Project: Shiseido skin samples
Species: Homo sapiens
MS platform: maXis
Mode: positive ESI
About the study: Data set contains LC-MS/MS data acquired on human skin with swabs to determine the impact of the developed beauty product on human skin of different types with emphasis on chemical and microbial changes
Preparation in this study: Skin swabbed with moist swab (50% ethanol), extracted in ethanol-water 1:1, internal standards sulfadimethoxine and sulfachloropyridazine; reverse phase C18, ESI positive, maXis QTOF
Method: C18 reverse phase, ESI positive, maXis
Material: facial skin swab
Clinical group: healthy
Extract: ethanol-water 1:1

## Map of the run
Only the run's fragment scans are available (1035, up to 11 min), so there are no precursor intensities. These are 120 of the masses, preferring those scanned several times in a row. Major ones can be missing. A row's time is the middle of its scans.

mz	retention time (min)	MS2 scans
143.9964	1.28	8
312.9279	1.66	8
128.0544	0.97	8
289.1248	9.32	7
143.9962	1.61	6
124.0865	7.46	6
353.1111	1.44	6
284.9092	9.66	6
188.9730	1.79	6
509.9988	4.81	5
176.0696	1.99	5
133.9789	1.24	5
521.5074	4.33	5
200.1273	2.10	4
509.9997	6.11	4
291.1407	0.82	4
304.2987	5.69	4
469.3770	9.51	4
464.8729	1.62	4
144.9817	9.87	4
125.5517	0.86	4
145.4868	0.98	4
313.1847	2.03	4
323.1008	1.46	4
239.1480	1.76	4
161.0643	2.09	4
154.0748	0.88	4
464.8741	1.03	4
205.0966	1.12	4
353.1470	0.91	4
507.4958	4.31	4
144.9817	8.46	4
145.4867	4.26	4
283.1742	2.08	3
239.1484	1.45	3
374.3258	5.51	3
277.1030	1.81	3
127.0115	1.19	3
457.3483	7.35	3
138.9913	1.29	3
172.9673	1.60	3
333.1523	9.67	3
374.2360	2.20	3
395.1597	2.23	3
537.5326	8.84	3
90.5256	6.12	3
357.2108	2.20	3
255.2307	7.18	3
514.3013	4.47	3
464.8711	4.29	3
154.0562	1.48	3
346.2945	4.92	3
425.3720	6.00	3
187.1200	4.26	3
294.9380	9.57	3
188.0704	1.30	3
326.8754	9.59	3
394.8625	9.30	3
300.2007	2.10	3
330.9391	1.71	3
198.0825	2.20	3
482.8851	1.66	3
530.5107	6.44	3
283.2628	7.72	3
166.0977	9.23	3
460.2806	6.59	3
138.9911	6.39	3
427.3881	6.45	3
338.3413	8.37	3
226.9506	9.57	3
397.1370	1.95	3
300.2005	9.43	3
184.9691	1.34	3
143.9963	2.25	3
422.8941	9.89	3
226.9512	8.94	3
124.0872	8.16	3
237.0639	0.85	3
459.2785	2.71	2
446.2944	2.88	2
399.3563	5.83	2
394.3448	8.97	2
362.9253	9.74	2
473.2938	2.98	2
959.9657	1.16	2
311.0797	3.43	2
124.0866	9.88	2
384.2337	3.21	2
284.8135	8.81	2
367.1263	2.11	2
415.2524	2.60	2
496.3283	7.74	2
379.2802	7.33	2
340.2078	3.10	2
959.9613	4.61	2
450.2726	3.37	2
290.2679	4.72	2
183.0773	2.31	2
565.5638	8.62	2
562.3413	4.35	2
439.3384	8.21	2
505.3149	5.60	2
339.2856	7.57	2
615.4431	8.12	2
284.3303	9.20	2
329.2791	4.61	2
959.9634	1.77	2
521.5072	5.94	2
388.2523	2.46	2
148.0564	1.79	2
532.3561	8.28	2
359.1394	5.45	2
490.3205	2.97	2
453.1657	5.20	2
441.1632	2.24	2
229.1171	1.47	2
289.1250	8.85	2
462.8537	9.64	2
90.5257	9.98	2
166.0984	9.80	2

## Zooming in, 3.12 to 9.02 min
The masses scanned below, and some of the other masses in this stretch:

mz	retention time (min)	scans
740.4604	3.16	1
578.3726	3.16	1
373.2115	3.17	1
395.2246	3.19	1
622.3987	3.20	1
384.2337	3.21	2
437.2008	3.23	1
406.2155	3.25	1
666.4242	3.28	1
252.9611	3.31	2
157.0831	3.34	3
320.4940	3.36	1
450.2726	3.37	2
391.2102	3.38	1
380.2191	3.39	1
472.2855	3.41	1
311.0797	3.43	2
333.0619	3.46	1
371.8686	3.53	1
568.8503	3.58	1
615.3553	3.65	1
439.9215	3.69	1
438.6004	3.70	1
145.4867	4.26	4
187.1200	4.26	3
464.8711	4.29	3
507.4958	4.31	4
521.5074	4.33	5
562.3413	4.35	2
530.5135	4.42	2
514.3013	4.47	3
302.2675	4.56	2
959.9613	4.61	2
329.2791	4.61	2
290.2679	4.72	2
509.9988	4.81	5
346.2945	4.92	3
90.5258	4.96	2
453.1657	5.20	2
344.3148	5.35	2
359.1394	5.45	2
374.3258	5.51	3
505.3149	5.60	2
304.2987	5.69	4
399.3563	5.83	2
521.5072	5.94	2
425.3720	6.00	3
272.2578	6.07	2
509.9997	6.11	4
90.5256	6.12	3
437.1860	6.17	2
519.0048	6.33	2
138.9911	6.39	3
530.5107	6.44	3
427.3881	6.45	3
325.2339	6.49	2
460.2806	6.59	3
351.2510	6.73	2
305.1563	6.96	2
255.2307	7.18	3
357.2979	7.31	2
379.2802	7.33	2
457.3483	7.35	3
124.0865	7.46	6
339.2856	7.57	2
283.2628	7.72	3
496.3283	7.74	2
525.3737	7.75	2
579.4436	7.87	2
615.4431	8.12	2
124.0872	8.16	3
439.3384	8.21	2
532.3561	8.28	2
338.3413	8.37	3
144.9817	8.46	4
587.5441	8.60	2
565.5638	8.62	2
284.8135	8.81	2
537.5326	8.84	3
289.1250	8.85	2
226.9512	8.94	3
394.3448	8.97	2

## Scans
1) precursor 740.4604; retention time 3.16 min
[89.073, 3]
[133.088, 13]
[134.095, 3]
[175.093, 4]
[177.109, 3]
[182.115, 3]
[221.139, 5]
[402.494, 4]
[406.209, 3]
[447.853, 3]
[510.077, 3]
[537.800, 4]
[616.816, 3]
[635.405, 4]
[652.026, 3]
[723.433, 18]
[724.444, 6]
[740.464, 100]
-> Best ion formula, uncertain: C32H70NO17+. A better scan would help confirm this.

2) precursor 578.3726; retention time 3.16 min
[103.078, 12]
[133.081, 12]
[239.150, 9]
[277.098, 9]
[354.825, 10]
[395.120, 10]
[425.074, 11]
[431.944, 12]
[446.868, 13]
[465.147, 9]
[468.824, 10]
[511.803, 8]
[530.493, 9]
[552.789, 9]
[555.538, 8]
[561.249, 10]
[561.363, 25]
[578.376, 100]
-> Best ion formula, uncertain: C25H56NO13+. A better scan would help confirm this.

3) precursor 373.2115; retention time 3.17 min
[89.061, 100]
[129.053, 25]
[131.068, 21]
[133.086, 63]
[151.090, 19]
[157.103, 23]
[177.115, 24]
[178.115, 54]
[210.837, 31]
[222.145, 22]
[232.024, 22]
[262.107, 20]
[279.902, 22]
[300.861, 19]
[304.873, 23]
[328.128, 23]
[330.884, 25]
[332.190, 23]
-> Best ion formula, uncertain: C15H33O10+. A better scan would help confirm this. Some main peaks are unassigned, so the spectrum may be mixed.

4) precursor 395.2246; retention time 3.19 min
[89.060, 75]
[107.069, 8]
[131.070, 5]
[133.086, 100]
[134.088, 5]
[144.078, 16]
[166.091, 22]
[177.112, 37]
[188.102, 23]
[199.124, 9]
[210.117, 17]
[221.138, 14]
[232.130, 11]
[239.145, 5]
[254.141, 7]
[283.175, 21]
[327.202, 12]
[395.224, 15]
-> Fragments with one fitting formula: 107.069 C4H11O3+, 89.060 C4H9O2+.

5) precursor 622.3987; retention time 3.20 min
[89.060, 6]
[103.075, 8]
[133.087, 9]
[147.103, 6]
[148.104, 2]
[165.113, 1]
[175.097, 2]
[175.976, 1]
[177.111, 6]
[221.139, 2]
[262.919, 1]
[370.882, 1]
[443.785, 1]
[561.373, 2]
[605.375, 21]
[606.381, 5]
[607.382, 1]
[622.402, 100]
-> Tentatively COCCOCCOCCOCCOCCOCCOCCOCCOCCOCCOCCOCCOCCO (C27H56O14, [M+NH4]+). A better scan would help confirm this.
Annotated peaks: 89.060: C4H9O2+; 103.075: C5H11O2+; 133.087: C6H13O3+; 147.103: C7H15O3+; 165.113: C7H17O4+; 175.097: C8H15O4+; 177.111: C8H17O4+; 221.139: C10H21O5+; 605.375: C27H57O14+; 622.402: C27H60NO14+ precursor
Ranked candidates for C27H56O14 [M+NH4]+: COCCOCCOCCOCCOCCOCCOCCOCCOCCOCCOCCOCCOCCO: 0.66; none of these: 0.34

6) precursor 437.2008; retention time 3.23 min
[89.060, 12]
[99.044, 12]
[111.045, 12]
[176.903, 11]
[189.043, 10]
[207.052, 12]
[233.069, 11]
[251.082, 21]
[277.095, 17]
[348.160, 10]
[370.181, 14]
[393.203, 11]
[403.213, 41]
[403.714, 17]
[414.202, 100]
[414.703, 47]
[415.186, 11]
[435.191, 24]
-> Neutral losses: H2S to 403.213. Fragments with one fitting formula: 89.060 C4H9O2+.

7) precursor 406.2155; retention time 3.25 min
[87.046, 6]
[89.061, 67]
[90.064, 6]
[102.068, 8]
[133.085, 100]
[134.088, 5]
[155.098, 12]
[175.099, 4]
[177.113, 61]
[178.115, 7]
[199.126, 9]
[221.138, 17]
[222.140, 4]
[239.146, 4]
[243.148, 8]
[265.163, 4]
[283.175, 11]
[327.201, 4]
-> Fragments with one fitting formula: 89.061 C4H9O2+, 87.046 C4H7O2+.

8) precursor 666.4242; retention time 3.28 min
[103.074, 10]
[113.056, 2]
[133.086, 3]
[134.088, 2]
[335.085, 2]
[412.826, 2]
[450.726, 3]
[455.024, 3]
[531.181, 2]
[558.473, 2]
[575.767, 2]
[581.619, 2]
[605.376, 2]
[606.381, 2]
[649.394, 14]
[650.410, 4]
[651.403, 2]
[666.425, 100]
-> Best ion formula, uncertain: C29H64NO15+. A better scan would help confirm this.

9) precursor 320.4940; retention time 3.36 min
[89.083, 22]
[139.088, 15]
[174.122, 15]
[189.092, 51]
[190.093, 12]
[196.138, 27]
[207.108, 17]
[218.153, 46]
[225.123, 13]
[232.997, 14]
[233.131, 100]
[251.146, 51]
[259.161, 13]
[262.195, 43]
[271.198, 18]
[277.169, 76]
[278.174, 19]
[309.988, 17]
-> No confident match or formula.

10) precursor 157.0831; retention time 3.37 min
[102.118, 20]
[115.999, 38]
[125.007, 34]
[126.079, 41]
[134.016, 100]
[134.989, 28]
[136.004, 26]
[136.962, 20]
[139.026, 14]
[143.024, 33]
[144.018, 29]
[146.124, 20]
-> Best ion formula, uncertain: C6H14NaO3+. Another ion of the same compound would help confirm this.

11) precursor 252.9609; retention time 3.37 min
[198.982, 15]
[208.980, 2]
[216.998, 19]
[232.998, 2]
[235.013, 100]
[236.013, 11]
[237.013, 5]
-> Reads as inorganic or metal-containing ion. A better scan would help confirm this.

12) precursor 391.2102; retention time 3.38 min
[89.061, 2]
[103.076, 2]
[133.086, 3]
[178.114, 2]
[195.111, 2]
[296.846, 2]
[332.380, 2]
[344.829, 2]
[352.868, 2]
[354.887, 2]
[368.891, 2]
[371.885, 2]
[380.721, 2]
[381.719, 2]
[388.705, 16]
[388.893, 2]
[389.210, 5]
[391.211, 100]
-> Fragments with one fitting formula: 89.061 C4H9O2+.

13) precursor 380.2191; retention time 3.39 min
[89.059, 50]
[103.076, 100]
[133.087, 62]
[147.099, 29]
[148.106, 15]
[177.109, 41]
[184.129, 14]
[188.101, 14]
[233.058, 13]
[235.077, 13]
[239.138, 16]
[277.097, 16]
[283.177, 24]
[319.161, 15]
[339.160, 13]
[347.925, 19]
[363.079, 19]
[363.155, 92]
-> Fragments with one fitting formula: 89.059 C4H9O2+.

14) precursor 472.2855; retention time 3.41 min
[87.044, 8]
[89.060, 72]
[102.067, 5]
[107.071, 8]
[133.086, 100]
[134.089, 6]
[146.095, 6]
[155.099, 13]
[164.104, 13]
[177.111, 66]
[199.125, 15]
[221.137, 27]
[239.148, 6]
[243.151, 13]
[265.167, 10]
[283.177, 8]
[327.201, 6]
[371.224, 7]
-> Fragments with one fitting formula: 89.060 C4H9O2+, 87.044 C4H7O2+.

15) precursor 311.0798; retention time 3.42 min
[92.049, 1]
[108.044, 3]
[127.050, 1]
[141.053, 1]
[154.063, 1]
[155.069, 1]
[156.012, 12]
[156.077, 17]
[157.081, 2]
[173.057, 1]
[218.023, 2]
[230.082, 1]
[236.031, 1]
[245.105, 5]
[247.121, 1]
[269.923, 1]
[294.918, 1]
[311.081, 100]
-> Sulfadimethoxine, C12H14N4O4S, [M+H]+, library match (level 2). SMILES c1(OC)cc(NS(=O)(=O)c2ccc(N)cc2)nc(OC)n1 Alternative with the same formula: Sulfadoxine (COc1ncnc(NS(=O)(=O)c2ccc(N)cc2)c1OC).
Annotated peaks: 92.049: C6H6N+; 108.044: C6H6NO+; 127.050: C5H7N2O2+; 156.012: C6H6NO2S+; 156.077: C6H10N3O2+; 173.057: C6H9N2O4+; 218.023: C6H8N3O4S+; 245.105: C12H13N4O2+; 247.121: C12H15N4O2+; 311.081: C12H15N4O4S+ precursor

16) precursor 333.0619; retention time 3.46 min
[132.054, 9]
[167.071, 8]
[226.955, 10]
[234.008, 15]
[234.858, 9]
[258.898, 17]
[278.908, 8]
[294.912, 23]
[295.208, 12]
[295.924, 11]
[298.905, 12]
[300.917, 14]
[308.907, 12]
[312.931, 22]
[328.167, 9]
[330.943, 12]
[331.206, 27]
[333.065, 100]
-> Comes out with scan 15, and the two masses fit one molecule, C12H14N4O4S, as [M+H]+ there and [M+Na]+ here. So this ion is probably C12H14N4NaO4S+.

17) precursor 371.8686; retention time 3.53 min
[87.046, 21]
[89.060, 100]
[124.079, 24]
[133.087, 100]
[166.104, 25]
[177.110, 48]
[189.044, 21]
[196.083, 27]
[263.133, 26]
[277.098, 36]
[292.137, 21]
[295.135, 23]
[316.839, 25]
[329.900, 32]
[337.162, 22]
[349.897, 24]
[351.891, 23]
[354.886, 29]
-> Fragments with one fitting formula: 89.060 C4H9O2+, 87.046 C4H7O2+.

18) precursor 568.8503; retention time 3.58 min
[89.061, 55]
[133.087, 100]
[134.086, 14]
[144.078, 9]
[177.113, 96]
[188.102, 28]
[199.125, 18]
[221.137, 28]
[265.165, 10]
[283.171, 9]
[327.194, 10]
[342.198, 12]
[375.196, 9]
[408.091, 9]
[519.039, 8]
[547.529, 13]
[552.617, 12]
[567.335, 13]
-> Fragments with one fitting formula: 89.061 C4H9O2+.

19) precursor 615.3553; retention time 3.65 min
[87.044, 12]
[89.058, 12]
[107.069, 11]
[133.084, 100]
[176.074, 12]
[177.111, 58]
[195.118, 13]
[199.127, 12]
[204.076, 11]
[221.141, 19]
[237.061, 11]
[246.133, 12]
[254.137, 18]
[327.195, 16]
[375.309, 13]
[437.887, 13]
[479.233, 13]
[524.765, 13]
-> Fragments with one fitting formula: 107.069 C4H11O3+, 89.058 C4H9O2+, 87.044 C4H7O2+.

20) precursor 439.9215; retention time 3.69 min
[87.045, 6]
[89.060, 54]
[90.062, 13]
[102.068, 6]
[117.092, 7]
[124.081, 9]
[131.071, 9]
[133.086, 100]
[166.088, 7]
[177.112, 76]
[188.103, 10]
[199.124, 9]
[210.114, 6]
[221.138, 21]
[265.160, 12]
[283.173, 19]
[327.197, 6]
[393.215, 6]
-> Fragments with one fitting formula: 89.060 C4H9O2+, 87.045 C4H7O2+.

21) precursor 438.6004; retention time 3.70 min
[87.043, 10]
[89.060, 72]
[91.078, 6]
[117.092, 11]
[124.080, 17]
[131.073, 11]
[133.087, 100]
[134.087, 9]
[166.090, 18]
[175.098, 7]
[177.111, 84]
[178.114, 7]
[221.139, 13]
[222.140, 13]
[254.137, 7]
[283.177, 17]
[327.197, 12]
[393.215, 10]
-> Fragments with one fitting formula: 89.060 C4H9O2+, 87.043 C4H7O2+.

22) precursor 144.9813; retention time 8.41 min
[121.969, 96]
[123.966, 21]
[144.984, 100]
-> Reads as inorganic or metal-containing ion. A better scan would help confirm this.

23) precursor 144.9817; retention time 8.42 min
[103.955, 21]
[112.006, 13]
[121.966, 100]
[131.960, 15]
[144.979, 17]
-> Reads as inorganic or metal-containing ion.

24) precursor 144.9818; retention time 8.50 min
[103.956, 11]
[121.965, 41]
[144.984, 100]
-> Best ion formula, uncertain: C5H2N2NaS+. A better scan would help confirm this.

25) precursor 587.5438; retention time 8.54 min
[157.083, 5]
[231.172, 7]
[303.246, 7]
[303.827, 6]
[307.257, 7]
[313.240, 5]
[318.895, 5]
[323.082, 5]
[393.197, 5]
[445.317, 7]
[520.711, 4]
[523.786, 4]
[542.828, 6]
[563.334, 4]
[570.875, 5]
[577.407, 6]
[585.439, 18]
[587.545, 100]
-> Best ion formula, uncertain: C36H72N2NaO2+. Another ion of the same compound would help confirm this.

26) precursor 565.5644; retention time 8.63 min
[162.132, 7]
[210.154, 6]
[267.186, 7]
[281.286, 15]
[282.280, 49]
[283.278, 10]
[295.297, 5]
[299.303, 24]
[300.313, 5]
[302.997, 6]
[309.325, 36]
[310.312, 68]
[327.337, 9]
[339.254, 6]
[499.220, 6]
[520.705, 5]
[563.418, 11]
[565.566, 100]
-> [M+H]+ of C36H72N2O2; a weak lead is N-[2-(hexadecanoylamino)ethyl]octadecanamide, CCCCCCCCCCCCCCCCCC(=O)NCCNC(=O)CCCCCCCCCCCCCCC or something close to it. A better scan would help confirm this.
Annotated peaks: 281.286: C19H37O+; 282.280: C18H36NO+; 295.297: C20H39O+; 299.303: C18H39N2O+; 309.325: C20H41N2+; 310.312: C20H40NO+; 327.337: C20H43N2O+; 565.566: C36H73N2O2+ precursor

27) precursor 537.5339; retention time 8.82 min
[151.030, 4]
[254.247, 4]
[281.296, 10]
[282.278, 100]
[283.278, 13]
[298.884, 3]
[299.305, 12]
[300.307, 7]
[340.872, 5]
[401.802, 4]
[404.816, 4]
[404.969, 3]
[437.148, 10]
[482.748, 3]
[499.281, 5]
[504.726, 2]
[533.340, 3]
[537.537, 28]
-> [M+H]+ of C34H68N2O2; a weak lead is N-[2-(hexadecanoylamino)ethyl]hexadecanamide, CCCCCCCCCCCCCCCC(=O)NCCNC(=O)CCCCCCCCCCCCCCC or something close to it. A better scan would help confirm this.
Annotated peaks: 254.247: C16H32NO+; 281.296: C18H37N2+; 282.278: C18H36NO+; 283.278: C17H35N2O+; 299.305: C18H39N2O+; 537.537: C34H69N2O2+ precursor

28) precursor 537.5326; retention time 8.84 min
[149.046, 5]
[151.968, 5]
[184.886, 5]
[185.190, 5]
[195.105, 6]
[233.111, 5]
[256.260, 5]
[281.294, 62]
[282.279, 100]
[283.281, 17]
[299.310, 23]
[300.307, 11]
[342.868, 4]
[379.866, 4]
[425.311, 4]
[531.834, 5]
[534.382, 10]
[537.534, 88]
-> [M+H]+ of C34H68N2O2; a weak lead is N-[2-(hexadecanoylamino)ethyl]hexadecanamide, CCCCCCCCCCCCCCCC(=O)NCCNC(=O)CCCCCCCCCCCCCCC or something close to it. A better scan would help confirm this.
Annotated peaks: 185.190: C12H25O+; 281.294: C18H37N2+; 282.279: C18H36NO+; 537.534: C34H69N2O2+ precursor

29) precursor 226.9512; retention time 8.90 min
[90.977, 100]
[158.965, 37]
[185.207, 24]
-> Reads as salt cluster ion.

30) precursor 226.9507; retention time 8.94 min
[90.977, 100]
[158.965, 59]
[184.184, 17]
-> Reads as salt cluster ion. A better scan would help confirm this.

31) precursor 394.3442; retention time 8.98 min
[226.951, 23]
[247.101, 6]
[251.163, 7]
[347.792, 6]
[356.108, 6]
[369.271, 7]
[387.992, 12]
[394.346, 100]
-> Best ion formula, uncertain: C28H44N+. A better scan would help confirm this.

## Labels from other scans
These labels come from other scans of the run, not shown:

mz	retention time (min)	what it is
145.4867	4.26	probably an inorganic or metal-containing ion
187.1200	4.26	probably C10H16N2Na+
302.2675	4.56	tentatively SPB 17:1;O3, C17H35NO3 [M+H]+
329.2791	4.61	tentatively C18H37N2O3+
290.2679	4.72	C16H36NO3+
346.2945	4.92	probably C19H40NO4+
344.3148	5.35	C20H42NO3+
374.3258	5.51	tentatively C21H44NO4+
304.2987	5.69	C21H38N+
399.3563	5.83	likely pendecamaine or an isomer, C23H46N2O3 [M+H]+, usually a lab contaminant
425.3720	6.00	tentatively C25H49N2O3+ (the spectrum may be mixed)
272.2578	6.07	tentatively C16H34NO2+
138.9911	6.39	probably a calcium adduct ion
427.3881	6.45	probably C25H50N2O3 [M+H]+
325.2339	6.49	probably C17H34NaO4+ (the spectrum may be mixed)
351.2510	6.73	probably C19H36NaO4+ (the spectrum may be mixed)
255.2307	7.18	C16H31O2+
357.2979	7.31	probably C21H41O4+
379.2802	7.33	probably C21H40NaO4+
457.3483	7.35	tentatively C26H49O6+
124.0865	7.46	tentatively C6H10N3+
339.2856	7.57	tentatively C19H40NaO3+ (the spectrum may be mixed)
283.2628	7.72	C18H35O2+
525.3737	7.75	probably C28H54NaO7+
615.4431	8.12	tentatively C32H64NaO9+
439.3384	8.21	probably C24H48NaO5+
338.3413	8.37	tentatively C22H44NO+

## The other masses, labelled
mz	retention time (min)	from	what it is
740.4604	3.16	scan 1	tentatively C32H70NO17+
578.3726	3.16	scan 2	tentatively C25H56NO13+
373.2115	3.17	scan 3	tentatively C15H33O10+ (the spectrum may be mixed)
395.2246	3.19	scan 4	unlabelled
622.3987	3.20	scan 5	tentatively COCCOCCOCCOCCOCCOCCOCCOCCOCCOCCOCCOCCOCCO, C27H56O14 [M+NH4]+, usually a lab contaminant
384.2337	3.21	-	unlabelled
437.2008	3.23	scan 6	unlabelled
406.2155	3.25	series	probably a PEG-type polymer or detergent, one of a series with steps of C2H4O
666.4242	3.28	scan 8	tentatively C29H64NO15+
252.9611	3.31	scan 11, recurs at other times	probably an inorganic or metal-containing ion (perhaps background, or a peak's tail)
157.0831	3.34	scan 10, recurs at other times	tentatively C6H14NaO3+ (perhaps background, or a peak's tail)
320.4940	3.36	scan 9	unlabelled
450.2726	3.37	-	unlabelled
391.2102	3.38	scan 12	unlabelled
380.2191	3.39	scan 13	unlabelled
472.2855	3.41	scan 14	unlabelled
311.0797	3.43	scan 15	putatively Sulfadimethoxine or an isomer, C12H14N4O4S [M+H]+, often an added standard
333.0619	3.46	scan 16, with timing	probably [M+Na]+ of the molecule that gives 311.0797 (putatively Sulfadimethoxine or an isomer), often an added standard
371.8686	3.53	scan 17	unlabelled
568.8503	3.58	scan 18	unlabelled
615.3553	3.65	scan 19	unlabelled
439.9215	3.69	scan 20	unlabelled
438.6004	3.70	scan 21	unlabelled
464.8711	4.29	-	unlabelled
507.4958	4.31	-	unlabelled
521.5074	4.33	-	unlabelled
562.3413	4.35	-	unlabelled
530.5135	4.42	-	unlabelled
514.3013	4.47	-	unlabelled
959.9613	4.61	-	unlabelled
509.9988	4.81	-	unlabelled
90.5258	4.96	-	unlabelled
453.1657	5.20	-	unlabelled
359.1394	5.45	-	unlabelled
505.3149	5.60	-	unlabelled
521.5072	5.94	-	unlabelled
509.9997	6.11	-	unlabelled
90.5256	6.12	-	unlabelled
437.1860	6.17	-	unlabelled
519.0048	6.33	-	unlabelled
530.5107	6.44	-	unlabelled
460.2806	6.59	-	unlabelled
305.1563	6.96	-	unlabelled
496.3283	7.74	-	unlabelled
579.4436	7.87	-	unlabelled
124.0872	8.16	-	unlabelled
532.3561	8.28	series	probably a PEG-type polymer or detergent, one of a series with steps of C2H4O
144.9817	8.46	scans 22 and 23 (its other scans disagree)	probably an inorganic or metal-containing ion
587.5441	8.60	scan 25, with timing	probably [M+Na]+ of the molecule that gives 565.5638 (tentatively N-[2-(hexadecanoylamino)ethyl]octadecanamide or an isomer), usually a lab contaminant
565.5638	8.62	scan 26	tentatively N-[2-(hexadecanoylamino)ethyl]octadecanamide or an isomer, C36H72N2O2 [M+H]+, usually a lab contaminant
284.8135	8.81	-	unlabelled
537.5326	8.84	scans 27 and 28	tentatively N-[2-(hexadecanoylamino)ethyl]hexadecanamide or an isomer, C34H68N2O2 [M+H]+, usually a lab contaminant
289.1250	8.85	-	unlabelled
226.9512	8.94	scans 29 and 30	probably a salt cluster ion
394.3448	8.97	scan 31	tentatively C28H44N+

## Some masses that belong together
- At 3.43 min, 2 masses probably come from one molecule, putatively Sulfadimethoxine or an isomer (C12H14N4O4S), often an added standard: 311.0797 [M+H]+ and 333.0619 [M+Na]+.
- At 8.62 min, 2 masses probably come from one molecule, tentatively N-[2-(hexadecanoylamino)ethyl]octadecanamide or an isomer (C36H72N2O2), usually a lab contaminant: 565.5638 [M+H]+ and 587.5441 [M+Na]+.